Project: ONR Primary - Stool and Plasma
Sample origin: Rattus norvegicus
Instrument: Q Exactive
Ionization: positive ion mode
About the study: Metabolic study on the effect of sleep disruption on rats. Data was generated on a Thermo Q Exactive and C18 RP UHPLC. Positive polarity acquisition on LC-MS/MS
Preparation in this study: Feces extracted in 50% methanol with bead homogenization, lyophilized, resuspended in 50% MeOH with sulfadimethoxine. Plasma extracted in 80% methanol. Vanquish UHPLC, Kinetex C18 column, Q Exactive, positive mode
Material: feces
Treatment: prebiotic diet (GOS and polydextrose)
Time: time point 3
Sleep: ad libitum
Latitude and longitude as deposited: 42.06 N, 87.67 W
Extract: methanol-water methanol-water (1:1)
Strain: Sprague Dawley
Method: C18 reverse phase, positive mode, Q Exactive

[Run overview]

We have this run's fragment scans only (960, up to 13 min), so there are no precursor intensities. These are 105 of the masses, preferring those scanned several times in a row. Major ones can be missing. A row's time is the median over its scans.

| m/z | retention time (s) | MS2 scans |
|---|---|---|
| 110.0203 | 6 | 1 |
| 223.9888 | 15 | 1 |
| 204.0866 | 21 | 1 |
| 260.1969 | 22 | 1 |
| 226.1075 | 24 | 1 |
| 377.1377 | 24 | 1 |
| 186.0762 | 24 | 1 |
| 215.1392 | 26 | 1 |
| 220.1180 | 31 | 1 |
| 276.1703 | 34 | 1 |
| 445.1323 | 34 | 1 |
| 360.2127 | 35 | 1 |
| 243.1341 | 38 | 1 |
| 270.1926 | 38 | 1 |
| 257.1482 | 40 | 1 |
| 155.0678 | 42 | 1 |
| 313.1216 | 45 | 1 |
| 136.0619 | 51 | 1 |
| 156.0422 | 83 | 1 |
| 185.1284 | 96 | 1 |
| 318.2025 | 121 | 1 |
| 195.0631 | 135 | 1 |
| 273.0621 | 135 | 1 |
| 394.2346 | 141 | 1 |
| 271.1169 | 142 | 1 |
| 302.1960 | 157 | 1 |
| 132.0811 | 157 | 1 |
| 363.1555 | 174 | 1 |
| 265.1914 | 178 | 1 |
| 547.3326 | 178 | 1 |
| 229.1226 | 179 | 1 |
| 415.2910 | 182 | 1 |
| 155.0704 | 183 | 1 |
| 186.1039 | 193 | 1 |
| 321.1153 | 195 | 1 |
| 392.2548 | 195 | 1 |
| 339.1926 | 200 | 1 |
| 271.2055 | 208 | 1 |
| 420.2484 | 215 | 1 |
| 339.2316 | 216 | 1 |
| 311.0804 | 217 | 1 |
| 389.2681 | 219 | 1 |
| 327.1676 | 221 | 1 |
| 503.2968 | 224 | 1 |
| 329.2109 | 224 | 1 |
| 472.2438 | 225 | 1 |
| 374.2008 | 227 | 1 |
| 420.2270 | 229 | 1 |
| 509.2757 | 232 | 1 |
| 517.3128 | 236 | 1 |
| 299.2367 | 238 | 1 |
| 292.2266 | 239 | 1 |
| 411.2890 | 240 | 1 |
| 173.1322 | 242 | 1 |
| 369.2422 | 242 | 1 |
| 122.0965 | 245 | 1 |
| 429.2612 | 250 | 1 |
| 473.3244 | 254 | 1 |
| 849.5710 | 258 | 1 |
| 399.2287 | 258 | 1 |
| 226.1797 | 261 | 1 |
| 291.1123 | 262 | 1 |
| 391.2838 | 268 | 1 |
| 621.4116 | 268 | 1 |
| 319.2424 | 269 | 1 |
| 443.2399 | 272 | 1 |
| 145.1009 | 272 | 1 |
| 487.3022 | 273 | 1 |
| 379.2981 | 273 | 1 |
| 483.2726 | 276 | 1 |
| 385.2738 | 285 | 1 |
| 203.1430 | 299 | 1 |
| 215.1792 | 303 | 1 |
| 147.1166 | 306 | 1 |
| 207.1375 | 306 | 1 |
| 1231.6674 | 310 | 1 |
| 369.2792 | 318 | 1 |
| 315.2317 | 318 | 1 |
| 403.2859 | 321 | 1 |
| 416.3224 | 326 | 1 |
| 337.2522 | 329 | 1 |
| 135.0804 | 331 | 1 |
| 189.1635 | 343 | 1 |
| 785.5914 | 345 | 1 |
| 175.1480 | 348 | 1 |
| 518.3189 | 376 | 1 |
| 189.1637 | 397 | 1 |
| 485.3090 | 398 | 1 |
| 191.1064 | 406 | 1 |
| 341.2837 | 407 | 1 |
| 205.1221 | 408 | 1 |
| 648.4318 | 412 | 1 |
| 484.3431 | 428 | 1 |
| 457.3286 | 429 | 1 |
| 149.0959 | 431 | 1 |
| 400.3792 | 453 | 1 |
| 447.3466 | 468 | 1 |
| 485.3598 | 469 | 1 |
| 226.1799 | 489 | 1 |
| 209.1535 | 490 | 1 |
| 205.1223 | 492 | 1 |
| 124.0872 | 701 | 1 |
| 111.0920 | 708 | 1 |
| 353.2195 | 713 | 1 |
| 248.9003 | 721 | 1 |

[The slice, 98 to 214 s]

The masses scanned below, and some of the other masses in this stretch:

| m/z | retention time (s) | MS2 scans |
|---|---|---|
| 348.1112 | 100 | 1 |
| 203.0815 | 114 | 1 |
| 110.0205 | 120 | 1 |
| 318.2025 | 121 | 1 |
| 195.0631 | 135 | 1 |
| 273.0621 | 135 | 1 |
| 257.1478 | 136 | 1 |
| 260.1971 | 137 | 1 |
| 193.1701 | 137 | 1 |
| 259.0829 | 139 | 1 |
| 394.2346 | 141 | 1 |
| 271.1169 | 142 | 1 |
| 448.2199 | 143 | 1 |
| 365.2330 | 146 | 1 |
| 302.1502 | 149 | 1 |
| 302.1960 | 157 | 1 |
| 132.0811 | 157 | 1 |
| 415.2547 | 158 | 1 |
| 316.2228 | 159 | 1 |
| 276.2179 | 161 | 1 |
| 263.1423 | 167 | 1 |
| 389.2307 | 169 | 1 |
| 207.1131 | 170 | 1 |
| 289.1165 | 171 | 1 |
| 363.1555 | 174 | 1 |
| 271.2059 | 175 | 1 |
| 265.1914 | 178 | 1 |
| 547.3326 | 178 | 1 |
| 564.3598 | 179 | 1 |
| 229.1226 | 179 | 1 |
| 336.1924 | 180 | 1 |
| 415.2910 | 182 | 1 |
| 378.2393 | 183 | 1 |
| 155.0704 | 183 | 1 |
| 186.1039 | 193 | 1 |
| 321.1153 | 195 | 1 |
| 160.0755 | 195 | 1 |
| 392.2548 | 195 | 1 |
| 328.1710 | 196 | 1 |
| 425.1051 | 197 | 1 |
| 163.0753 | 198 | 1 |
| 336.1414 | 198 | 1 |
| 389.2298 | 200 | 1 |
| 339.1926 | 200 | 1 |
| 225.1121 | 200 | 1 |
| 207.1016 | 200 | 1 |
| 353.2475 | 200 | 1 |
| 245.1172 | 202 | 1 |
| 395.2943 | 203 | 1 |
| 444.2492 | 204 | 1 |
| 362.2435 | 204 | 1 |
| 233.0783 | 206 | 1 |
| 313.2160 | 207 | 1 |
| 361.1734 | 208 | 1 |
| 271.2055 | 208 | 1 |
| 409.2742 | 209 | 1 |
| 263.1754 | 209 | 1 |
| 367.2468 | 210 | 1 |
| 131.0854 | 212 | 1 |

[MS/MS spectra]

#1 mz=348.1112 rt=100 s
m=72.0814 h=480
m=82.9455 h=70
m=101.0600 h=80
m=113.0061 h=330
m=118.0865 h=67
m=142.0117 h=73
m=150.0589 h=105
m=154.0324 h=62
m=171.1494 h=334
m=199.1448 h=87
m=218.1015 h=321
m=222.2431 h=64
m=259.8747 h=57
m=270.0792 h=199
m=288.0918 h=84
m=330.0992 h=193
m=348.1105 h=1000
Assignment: Mass differences fit C2H4O2 to 288.0918. Small ions: 118.0865 C5H12NO2+, 101.0600 C5H9O2+, 72.0814 C4H10N+.

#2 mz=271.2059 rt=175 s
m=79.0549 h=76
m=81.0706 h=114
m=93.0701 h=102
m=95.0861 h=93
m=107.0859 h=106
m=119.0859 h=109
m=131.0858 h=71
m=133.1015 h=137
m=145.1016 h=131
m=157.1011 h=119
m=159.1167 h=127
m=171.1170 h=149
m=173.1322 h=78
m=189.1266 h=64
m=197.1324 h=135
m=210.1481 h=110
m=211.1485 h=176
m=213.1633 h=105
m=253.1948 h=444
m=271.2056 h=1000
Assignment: Ion formula C19H27O+; adduct and structure open.
Peak formulas, by exact mass:
- m/z 79.0549 C6H7+ loss of C13H20O
- m/z 81.0706 C6H9+ loss of C13H18O
- m/z 93.0701 C7H9+ loss of C12H18O
- m/z 95.0861 C7H11+ loss of C12H16O
- m/z 107.0859 C8H11+ loss of C11H16O
- m/z 119.0859 C9H11+ loss of C10H16O
- m/z 131.0858 C10H11+ loss of C9H16O
- m/z 133.1015 C10H13+ loss of C9H14O
- m/z 145.1016 C11H13+ loss of C8H14O
- m/z 157.1011 C12H13+ loss of C7H14O
- m/z 159.1167 C12H15+ loss of C7H12O
- m/z 171.1170 C13H15+ loss of C6H12O
- m/z 173.1322 C13H17+ loss of C6H10O
- m/z 197.1324 C15H17+ loss of C4H10O
- m/z 211.1485 C16H19+ loss of C3H8O
- m/z 213.1633 C16H21+ loss of C3H6O
- m/z 253.1948 C19H25+ loss of H2O
- m/z 271.2056 C19H27O+ precursor

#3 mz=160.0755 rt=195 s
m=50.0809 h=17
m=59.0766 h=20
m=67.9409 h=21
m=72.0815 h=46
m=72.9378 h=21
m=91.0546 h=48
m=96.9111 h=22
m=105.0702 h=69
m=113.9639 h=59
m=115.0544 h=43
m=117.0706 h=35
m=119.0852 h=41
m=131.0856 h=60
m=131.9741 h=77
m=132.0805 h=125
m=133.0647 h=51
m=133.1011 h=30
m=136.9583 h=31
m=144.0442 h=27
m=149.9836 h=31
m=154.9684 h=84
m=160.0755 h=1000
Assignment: Ion formula C10H10NO+; adduct and structure open.

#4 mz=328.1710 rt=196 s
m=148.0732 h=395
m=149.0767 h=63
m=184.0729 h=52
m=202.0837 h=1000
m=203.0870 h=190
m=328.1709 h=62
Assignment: Tentative formulas, best first: C11H26N3O8+ 0.25.

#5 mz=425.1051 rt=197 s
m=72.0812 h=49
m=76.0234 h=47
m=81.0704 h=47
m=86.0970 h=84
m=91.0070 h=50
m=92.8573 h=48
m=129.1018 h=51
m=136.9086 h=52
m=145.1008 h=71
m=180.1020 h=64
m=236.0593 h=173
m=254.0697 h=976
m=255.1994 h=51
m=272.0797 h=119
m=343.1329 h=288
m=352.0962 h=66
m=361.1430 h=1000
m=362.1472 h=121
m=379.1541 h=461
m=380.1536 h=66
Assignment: Small ions: 145.1008 C11H13+, 86.0970 C5H12N+.

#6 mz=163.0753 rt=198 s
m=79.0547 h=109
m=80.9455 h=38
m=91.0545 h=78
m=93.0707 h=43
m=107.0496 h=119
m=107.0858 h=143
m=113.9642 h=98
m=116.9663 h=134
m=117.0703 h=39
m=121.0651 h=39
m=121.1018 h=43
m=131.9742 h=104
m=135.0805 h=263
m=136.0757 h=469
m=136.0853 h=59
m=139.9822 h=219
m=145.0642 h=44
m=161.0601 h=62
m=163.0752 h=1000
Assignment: Ion formula C10H11O2+; adduct and structure open.

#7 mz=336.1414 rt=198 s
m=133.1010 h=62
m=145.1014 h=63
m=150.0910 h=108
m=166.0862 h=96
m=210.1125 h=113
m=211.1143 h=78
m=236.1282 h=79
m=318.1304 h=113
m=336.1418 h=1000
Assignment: Ion formula probably C15H23NNaO6+. A better scan would help confirm this.
Peak formulas, by exact mass:
- m/z 133.1010 C10H13+
- m/z 145.1014 C11H13+ loss of C4H10NNaO6
- m/z 150.0910 C9H12NO+ loss of C6H11NaO5
- m/z 166.0862 C9H12NO2+ loss of C6H11NaO4
- m/z 210.1125 C11H16NO3+ loss of C4H7NaO3
- m/z 236.1282 C13H18NO3+ loss of C2H5NaO3
- m/z 318.1304 C15H21NNaO5+ loss of H2O
- m/z 336.1418 C15H23NNaO6+ precursor

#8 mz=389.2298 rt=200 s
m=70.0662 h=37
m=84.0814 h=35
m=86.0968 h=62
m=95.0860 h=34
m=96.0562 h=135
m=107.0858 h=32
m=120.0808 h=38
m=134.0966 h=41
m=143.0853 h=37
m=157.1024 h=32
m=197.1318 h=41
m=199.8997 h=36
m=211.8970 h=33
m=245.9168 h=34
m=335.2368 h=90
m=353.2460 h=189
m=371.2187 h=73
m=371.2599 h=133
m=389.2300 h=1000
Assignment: Small ions: 143.0853 C11H11+, 134.0966 C9H12N+, 120.0808 C8H10N+, 107.0858 C8H11+, 95.0860 C7H11+, 86.0968 C5H12N+, 84.0814 C5H10N+. Often a marker: 120.0808 (phenylalanine immonium), 86.0968 (leucine or isoleucine immonium), 84.0814 (lysine or pipecolate immonium); isomers are possible.

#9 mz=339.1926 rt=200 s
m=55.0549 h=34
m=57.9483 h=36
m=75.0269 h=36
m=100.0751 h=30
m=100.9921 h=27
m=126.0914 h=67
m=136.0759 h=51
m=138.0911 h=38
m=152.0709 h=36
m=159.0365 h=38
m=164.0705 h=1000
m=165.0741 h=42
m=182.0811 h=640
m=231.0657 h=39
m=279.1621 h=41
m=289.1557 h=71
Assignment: Ion formula C20H28NaO3+; adduct and structure open. Another ion of the same compound would help confirm this. Much of the strong signal is not assigned to this ion.

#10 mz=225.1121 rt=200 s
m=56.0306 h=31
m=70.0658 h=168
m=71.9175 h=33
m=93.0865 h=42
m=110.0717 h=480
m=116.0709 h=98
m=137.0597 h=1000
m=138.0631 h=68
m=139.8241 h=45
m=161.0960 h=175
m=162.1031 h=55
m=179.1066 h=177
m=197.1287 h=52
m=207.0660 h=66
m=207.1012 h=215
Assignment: Mass differences fit H2O to 207.1012, CH2O2 to 179.1066, CH2O2 + H2O to 161.0960. Small ions: 162.1031 C9H12N3+, 116.0709 C5H10NO2+, 110.0717 C5H8N3+, 70.0658 C4H8N+. Often a marker: 110.0717 (histidine immonium), 70.0658 (proline immonium); isomers are possible.

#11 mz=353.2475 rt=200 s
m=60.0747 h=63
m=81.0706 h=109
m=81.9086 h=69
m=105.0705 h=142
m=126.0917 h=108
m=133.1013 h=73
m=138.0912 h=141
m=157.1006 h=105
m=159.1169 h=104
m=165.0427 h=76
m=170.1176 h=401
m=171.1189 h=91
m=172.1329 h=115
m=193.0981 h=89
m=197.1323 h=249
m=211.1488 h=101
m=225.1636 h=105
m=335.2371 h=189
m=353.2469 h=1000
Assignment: Ion formula probably C24H33O2+.
Peak formulas, by exact mass:
- m/z 81.0706 C6H9+
- m/z 105.0705 C8H9+
- m/z 133.1013 C10H13+
- m/z 157.1006 C12H13+ loss of C12H20O2
- m/z 159.1169 C12H15+ loss of C12H18O2
- m/z 197.1323 C15H17+ loss of C9H16O2
- m/z 211.1488 C16H19+ loss of C8H14O2
- m/z 225.1636 C17H21+ loss of C7H12O2
- m/z 335.2371 C24H31O+ loss of H2O
- m/z 353.2469 C24H33O2+ precursor

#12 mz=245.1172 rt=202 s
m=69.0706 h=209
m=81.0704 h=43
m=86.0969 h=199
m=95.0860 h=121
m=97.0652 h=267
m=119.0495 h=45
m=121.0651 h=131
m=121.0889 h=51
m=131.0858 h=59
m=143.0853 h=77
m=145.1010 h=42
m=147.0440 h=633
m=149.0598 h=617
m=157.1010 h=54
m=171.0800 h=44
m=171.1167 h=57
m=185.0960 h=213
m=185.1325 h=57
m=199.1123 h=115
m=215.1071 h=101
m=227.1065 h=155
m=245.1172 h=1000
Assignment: Mass differences fit H2O to 227.1065, CH2O to 215.1071, CH2O2 to 199.1123, C2H4O2 to 185.0960. Small ions: 171.1167 C13H15+, 157.1010 C12H13+, 145.1010 C11H13+, 143.0853 C11H11+, 131.0858 C10H11+, 121.0651 C8H9O+, 97.0652 C6H9O+, 95.0860 C7H11+, 86.0969 C5H12N+, 81.0704 C6H9+, 69.0706 C5H9+. Often a marker: 86.0969 (leucine or isoleucine immonium); isomers are possible.

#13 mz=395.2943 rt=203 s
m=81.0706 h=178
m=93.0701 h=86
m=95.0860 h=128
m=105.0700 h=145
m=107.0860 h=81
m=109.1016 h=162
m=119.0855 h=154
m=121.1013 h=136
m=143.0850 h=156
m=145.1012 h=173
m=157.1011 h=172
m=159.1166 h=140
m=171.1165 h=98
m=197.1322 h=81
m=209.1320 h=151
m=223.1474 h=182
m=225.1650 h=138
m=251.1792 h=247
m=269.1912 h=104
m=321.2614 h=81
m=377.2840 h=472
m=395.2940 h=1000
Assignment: Likely formula C27H42O4 ([M+H-2H2O]+, ion C27H39O2+).
Peak formulas, by exact mass:
- m/z 81.0706 C6H9+
- m/z 93.0701 C7H9+
- m/z 95.0860 C7H11+
- m/z 105.0700 C8H9+
- m/z 107.0860 C8H11+
- m/z 109.1016 C8H13+
- m/z 119.0855 C9H11+
- m/z 121.1013 C9H13+
- m/z 143.0850 C11H11+
- m/z 145.1012 C11H13+
- m/z 157.1011 C12H13+
- m/z 159.1166 C12H15+
- m/z 171.1165 C13H15+
- m/z 197.1322 C15H17+ loss of C12H22O2
- m/z 209.1320 C16H17+ loss of C11H22O2
- m/z 225.1650 C17H21+ loss of C10H18O2
- m/z 251.1792 C19H23+ loss of C8H16O2
- m/z 269.1912 C19H25O+ loss of C8H14O
- m/z 377.2840 C27H37O+ loss of H2O
- m/z 395.2940 C27H39O2+ precursor
Structure candidates, most likely first:
- Calcipotriol, C=C1C(=CC=C2CCCC3(C)C2CCC3C(C)C=CC(O)C2CC2)CC(O)CC1O as [M+H-H2O]+, p=0.08
- C=C1CCC(O)CC1=CC=C1CCCC2(C)C(C(C)CC#CC(C)(C)O)=CCC12 as [M+H]+, p=0.07
- Cryptogenin, CC(CO)CCC(=O)C(C)C1C(=O)CC2C3CC=C4CC(O)CCC4(C)C3CCC21C as [M+H-2H2O]+, p=0.06
- not listed, p=0.79

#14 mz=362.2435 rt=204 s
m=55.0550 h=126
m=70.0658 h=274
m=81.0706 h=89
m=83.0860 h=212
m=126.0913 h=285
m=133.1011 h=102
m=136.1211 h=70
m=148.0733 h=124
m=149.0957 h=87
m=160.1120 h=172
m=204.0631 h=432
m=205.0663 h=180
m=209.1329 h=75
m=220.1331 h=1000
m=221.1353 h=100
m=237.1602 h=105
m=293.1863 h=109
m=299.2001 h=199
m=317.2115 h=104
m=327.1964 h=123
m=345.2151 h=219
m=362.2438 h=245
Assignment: Ion formula probably C20H32N3O3+. A better scan would help confirm this.
Peak formulas, by exact mass:
- m/z 55.0550 C4H7+
- m/z 70.0658 C4H8N+
- m/z 81.0706 C6H9+
- m/z 83.0860 C6H11+
- m/z 126.0913 C7H12NO+
- m/z 133.1011 C10H13+
- m/z 149.0957 C10H13O+
- m/z 160.1120 C11H14N+
- m/z 220.1331 C13H18NO2+ loss of C7H14N2O
- m/z 237.1602 C13H21N2O2+ loss of C7H11NO
- m/z 293.1863 C16H25N2O3+ loss of C4H7N
- m/z 362.2438 C20H32N3O3+ precursor

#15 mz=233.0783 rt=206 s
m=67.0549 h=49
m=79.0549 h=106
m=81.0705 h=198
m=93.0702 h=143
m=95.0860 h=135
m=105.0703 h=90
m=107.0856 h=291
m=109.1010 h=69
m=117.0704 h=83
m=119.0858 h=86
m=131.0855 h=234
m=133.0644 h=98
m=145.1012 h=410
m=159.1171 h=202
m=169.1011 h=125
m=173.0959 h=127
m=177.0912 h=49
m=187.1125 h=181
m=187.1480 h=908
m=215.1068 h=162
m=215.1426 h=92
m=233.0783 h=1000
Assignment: Likely formula C11H14O4 ([M+Na]+, ion C11H14NaO4+).

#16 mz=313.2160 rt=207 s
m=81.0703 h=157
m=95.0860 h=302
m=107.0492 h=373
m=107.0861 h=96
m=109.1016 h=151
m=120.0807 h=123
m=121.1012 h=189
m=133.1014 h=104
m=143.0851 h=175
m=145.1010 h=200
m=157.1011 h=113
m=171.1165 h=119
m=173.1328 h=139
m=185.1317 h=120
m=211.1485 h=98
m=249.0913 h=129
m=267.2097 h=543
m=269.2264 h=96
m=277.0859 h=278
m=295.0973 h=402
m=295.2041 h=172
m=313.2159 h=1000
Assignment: Mass differences fit CO2 to 269.2264. Small ions: 173.1328 C13H17+, 171.1165 C13H15+, 157.1011 C12H13+, 145.1010 C11H13+, 143.0851 C11H11+, 133.1014 C10H13+, 121.1012 C9H13+, 120.0807 C8H10N+, 109.1016 C8H13+, 107.0861 C8H11+, 107.0492 C7H7O+, 95.0860 C7H11+, 81.0703 C6H9+. Often a marker: 120.0807 (phenylalanine immonium); isomers are possible.

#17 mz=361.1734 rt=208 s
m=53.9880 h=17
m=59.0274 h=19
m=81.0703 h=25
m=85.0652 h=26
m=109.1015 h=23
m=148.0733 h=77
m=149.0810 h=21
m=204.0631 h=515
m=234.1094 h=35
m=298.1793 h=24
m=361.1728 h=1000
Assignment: Ion formula probably C17H26N2NaO5+. A better scan would help confirm this.
Peak formulas, by exact mass:
- m/z 81.0703 C6H9+
- m/z 85.0652 C5H9O+
- m/z 109.1015 C8H13+
- m/z 148.0733 C7H11NNaO+
- m/z 149.0810 C6H13O4+
- m/z 204.0631 C9H11NNaO3+ loss of C8H15NO2
- m/z 361.1728 C17H26N2NaO5+ precursor

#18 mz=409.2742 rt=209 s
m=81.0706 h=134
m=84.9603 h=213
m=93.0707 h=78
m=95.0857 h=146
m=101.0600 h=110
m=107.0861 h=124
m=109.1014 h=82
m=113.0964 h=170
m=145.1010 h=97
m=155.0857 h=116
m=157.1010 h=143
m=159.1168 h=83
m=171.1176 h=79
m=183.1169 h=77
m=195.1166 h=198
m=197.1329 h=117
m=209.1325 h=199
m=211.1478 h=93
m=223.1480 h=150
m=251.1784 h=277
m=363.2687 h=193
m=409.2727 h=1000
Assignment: Ion formula C27H37O3+; adduct and structure open.
Peak formulas, by exact mass:
- m/z 81.0706 C6H9+
- m/z 93.0707 C7H9+
- m/z 95.0857 C7H11+
- m/z 101.0600 C5H9O2+
- m/z 107.0861 C8H11+
- m/z 109.1014 C8H13+
- m/z 113.0964 C7H13O+
- m/z 145.1010 C11H13+
- m/z 155.0857 C12H11+
- m/z 157.1010 C12H13+
- m/z 159.1168 C12H15+
- m/z 171.1176 C13H15+
- m/z 183.1169 C14H15+
- m/z 195.1166 C15H15+
- m/z 197.1329 C15H17+
- m/z 209.1325 C16H17+
- m/z 211.1478 C16H19+ loss of C11H18O3
- m/z 223.1480 C17H19+ loss of C10H18O3
- m/z 363.2687 C26H35O+ loss of CH2O2
- m/z 409.2727 C27H37O3+ precursor

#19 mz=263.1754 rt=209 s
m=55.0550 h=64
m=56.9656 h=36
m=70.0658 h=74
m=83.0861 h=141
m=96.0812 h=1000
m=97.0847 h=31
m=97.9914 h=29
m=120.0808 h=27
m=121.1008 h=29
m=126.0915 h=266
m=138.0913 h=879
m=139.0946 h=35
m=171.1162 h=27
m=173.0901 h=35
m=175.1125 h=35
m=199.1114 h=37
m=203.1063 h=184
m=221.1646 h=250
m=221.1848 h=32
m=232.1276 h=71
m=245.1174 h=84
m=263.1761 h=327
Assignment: Ion formula probably C15H23N2O2+.
Peak formulas, by exact mass:
- m/z 55.0550 C4H7+
- m/z 70.0658 C4H8N+ loss of C11H15NO2
- m/z 83.0861 C6H11+ loss of C9H12N2O2
- m/z 96.0812 C6H10N+ loss of C9H13NO2
- m/z 126.0915 C7H12NO+ loss of C8H11NO
- m/z 138.0913 C8H12NO+ loss of C7H11NO
- m/z 203.1063 C13H15O2+ loss of C2H8N2
- m/z 221.1646 C13H21N2O+ loss of C2H2O
- m/z 263.1761 C15H23N2O2+ precursor

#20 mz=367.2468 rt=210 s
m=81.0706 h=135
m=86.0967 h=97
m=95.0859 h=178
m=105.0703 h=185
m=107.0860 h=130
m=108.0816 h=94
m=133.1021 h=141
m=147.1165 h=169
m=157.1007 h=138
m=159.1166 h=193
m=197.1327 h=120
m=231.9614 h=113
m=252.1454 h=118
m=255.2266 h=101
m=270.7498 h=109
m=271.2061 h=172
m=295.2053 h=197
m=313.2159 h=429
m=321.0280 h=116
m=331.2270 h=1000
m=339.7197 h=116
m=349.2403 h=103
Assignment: Likely formula C21H34O5 ([M+H]+, ion C21H35O5+).
Peak formulas, by exact mass:
- m/z 81.0706 C6H9+
- m/z 95.0859 C7H11+
- m/z 105.0703 C8H9+
- m/z 107.0860 C8H11+
- m/z 133.1021 C10H13+
- m/z 147.1165 C11H15+
- m/z 157.1007 C12H13+
- m/z 159.1166 C12H15+
- m/z 197.1327 C15H17+
- m/z 271.2061 C19H27O+
- m/z 295.2053 C21H27O+
- m/z 313.2159 C21H29O2+ loss of 3 H2O
- m/z 331.2270 C21H31O3+ loss of 2 H2O
Structure candidates for C21H34O5 [M+H]+, most likely first:
- Cortolone, CC12CCC(O)CC1CCC1C2C(=O)CC2(C)C1CCC2(O)C(O)CO, p=0.32
- 15(R)-15-methyl Prostaglandin D2, CCCCCC(C)(O)C=CC1C(=O)CC(O)C1CC=CCCCC(=O)O, p=0.05
- not listed, p=0.63

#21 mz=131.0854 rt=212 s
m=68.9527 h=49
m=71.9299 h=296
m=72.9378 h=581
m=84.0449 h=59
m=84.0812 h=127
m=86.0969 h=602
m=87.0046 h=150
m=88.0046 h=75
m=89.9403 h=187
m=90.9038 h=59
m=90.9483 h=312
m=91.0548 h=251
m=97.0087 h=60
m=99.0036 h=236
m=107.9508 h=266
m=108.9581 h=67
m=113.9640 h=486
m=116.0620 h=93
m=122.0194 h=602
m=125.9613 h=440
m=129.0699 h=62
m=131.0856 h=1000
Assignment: Small ions: 129.0699 C10H9+, 91.0548 C7H7+. Often a marker: 91.0548 (benzyl or tropylium); isomers are possible.

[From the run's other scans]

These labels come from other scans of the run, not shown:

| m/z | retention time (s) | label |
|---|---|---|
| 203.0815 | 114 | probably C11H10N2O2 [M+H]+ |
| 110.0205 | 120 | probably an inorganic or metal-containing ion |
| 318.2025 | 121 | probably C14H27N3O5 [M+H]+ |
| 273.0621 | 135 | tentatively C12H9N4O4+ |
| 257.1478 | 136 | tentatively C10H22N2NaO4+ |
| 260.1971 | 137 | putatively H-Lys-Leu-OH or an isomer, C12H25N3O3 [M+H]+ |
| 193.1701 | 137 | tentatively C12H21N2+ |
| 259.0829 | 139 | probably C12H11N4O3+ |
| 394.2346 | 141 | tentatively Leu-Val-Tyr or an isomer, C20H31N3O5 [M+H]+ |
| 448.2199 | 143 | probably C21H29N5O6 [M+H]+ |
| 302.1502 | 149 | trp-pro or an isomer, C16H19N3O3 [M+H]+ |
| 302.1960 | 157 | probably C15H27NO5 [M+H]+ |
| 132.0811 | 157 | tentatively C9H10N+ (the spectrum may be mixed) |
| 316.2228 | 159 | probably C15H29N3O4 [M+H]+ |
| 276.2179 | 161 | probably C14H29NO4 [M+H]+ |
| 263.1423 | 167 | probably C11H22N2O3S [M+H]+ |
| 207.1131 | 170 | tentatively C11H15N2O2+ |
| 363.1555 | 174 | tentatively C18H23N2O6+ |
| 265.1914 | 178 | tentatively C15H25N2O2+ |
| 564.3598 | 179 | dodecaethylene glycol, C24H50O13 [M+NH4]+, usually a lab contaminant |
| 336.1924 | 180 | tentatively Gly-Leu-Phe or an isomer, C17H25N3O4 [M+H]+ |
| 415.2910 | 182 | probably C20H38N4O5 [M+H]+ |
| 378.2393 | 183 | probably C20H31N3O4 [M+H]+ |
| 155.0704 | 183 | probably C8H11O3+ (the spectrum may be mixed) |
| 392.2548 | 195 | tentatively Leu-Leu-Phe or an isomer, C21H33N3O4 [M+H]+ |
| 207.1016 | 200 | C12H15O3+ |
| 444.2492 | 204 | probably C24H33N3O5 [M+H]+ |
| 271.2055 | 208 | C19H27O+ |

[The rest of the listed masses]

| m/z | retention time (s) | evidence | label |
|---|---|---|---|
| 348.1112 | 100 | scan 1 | not assigned |
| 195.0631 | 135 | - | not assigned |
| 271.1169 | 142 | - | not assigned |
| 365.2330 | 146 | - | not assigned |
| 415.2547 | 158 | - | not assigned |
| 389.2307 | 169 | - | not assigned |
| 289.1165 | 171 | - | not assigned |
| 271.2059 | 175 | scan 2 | C19H27O+ |
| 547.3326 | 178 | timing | probably [M+H]+ of the molecule that gives 564.3598 (dodecaethylene glycol), usually a lab contaminant |
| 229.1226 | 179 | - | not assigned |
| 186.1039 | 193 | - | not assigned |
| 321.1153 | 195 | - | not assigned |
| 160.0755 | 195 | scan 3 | probably C10H10NO+ |
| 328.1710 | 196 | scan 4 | not assigned |
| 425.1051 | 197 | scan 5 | not assigned |
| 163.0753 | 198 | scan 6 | probably C10H11O2+ |
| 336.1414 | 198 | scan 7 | tentatively C15H23NNaO6+ |
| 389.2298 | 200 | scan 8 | not assigned |
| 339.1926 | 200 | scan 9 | probably C20H28NaO3+ (the spectrum may be mixed) |
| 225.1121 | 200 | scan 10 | not assigned |
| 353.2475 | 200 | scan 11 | tentatively C24H33O2+ |
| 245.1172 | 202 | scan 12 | not assigned |
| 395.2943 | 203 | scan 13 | probably C27H42O4 [M+H-2H2O]+ |
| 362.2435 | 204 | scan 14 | tentatively C20H32N3O3+ |
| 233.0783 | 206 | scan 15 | probably C11H14O4 [M+Na]+ |
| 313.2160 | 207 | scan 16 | not assigned |
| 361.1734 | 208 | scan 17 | tentatively C17H26N2NaO5+ |
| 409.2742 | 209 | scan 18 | C27H37O3+ |
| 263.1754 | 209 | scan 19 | tentatively C15H23N2O2+ |
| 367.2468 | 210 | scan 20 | probably C21H34O5 [M+H]+ |
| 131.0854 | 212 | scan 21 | not assigned |

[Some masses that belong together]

- At 179 s, 2 masses probably come from one molecule, dodecaethylene glycol (C24H50O13), usually a lab contaminant: 564.3598 [M+NH4]+ and 547.3326 [M+H]+.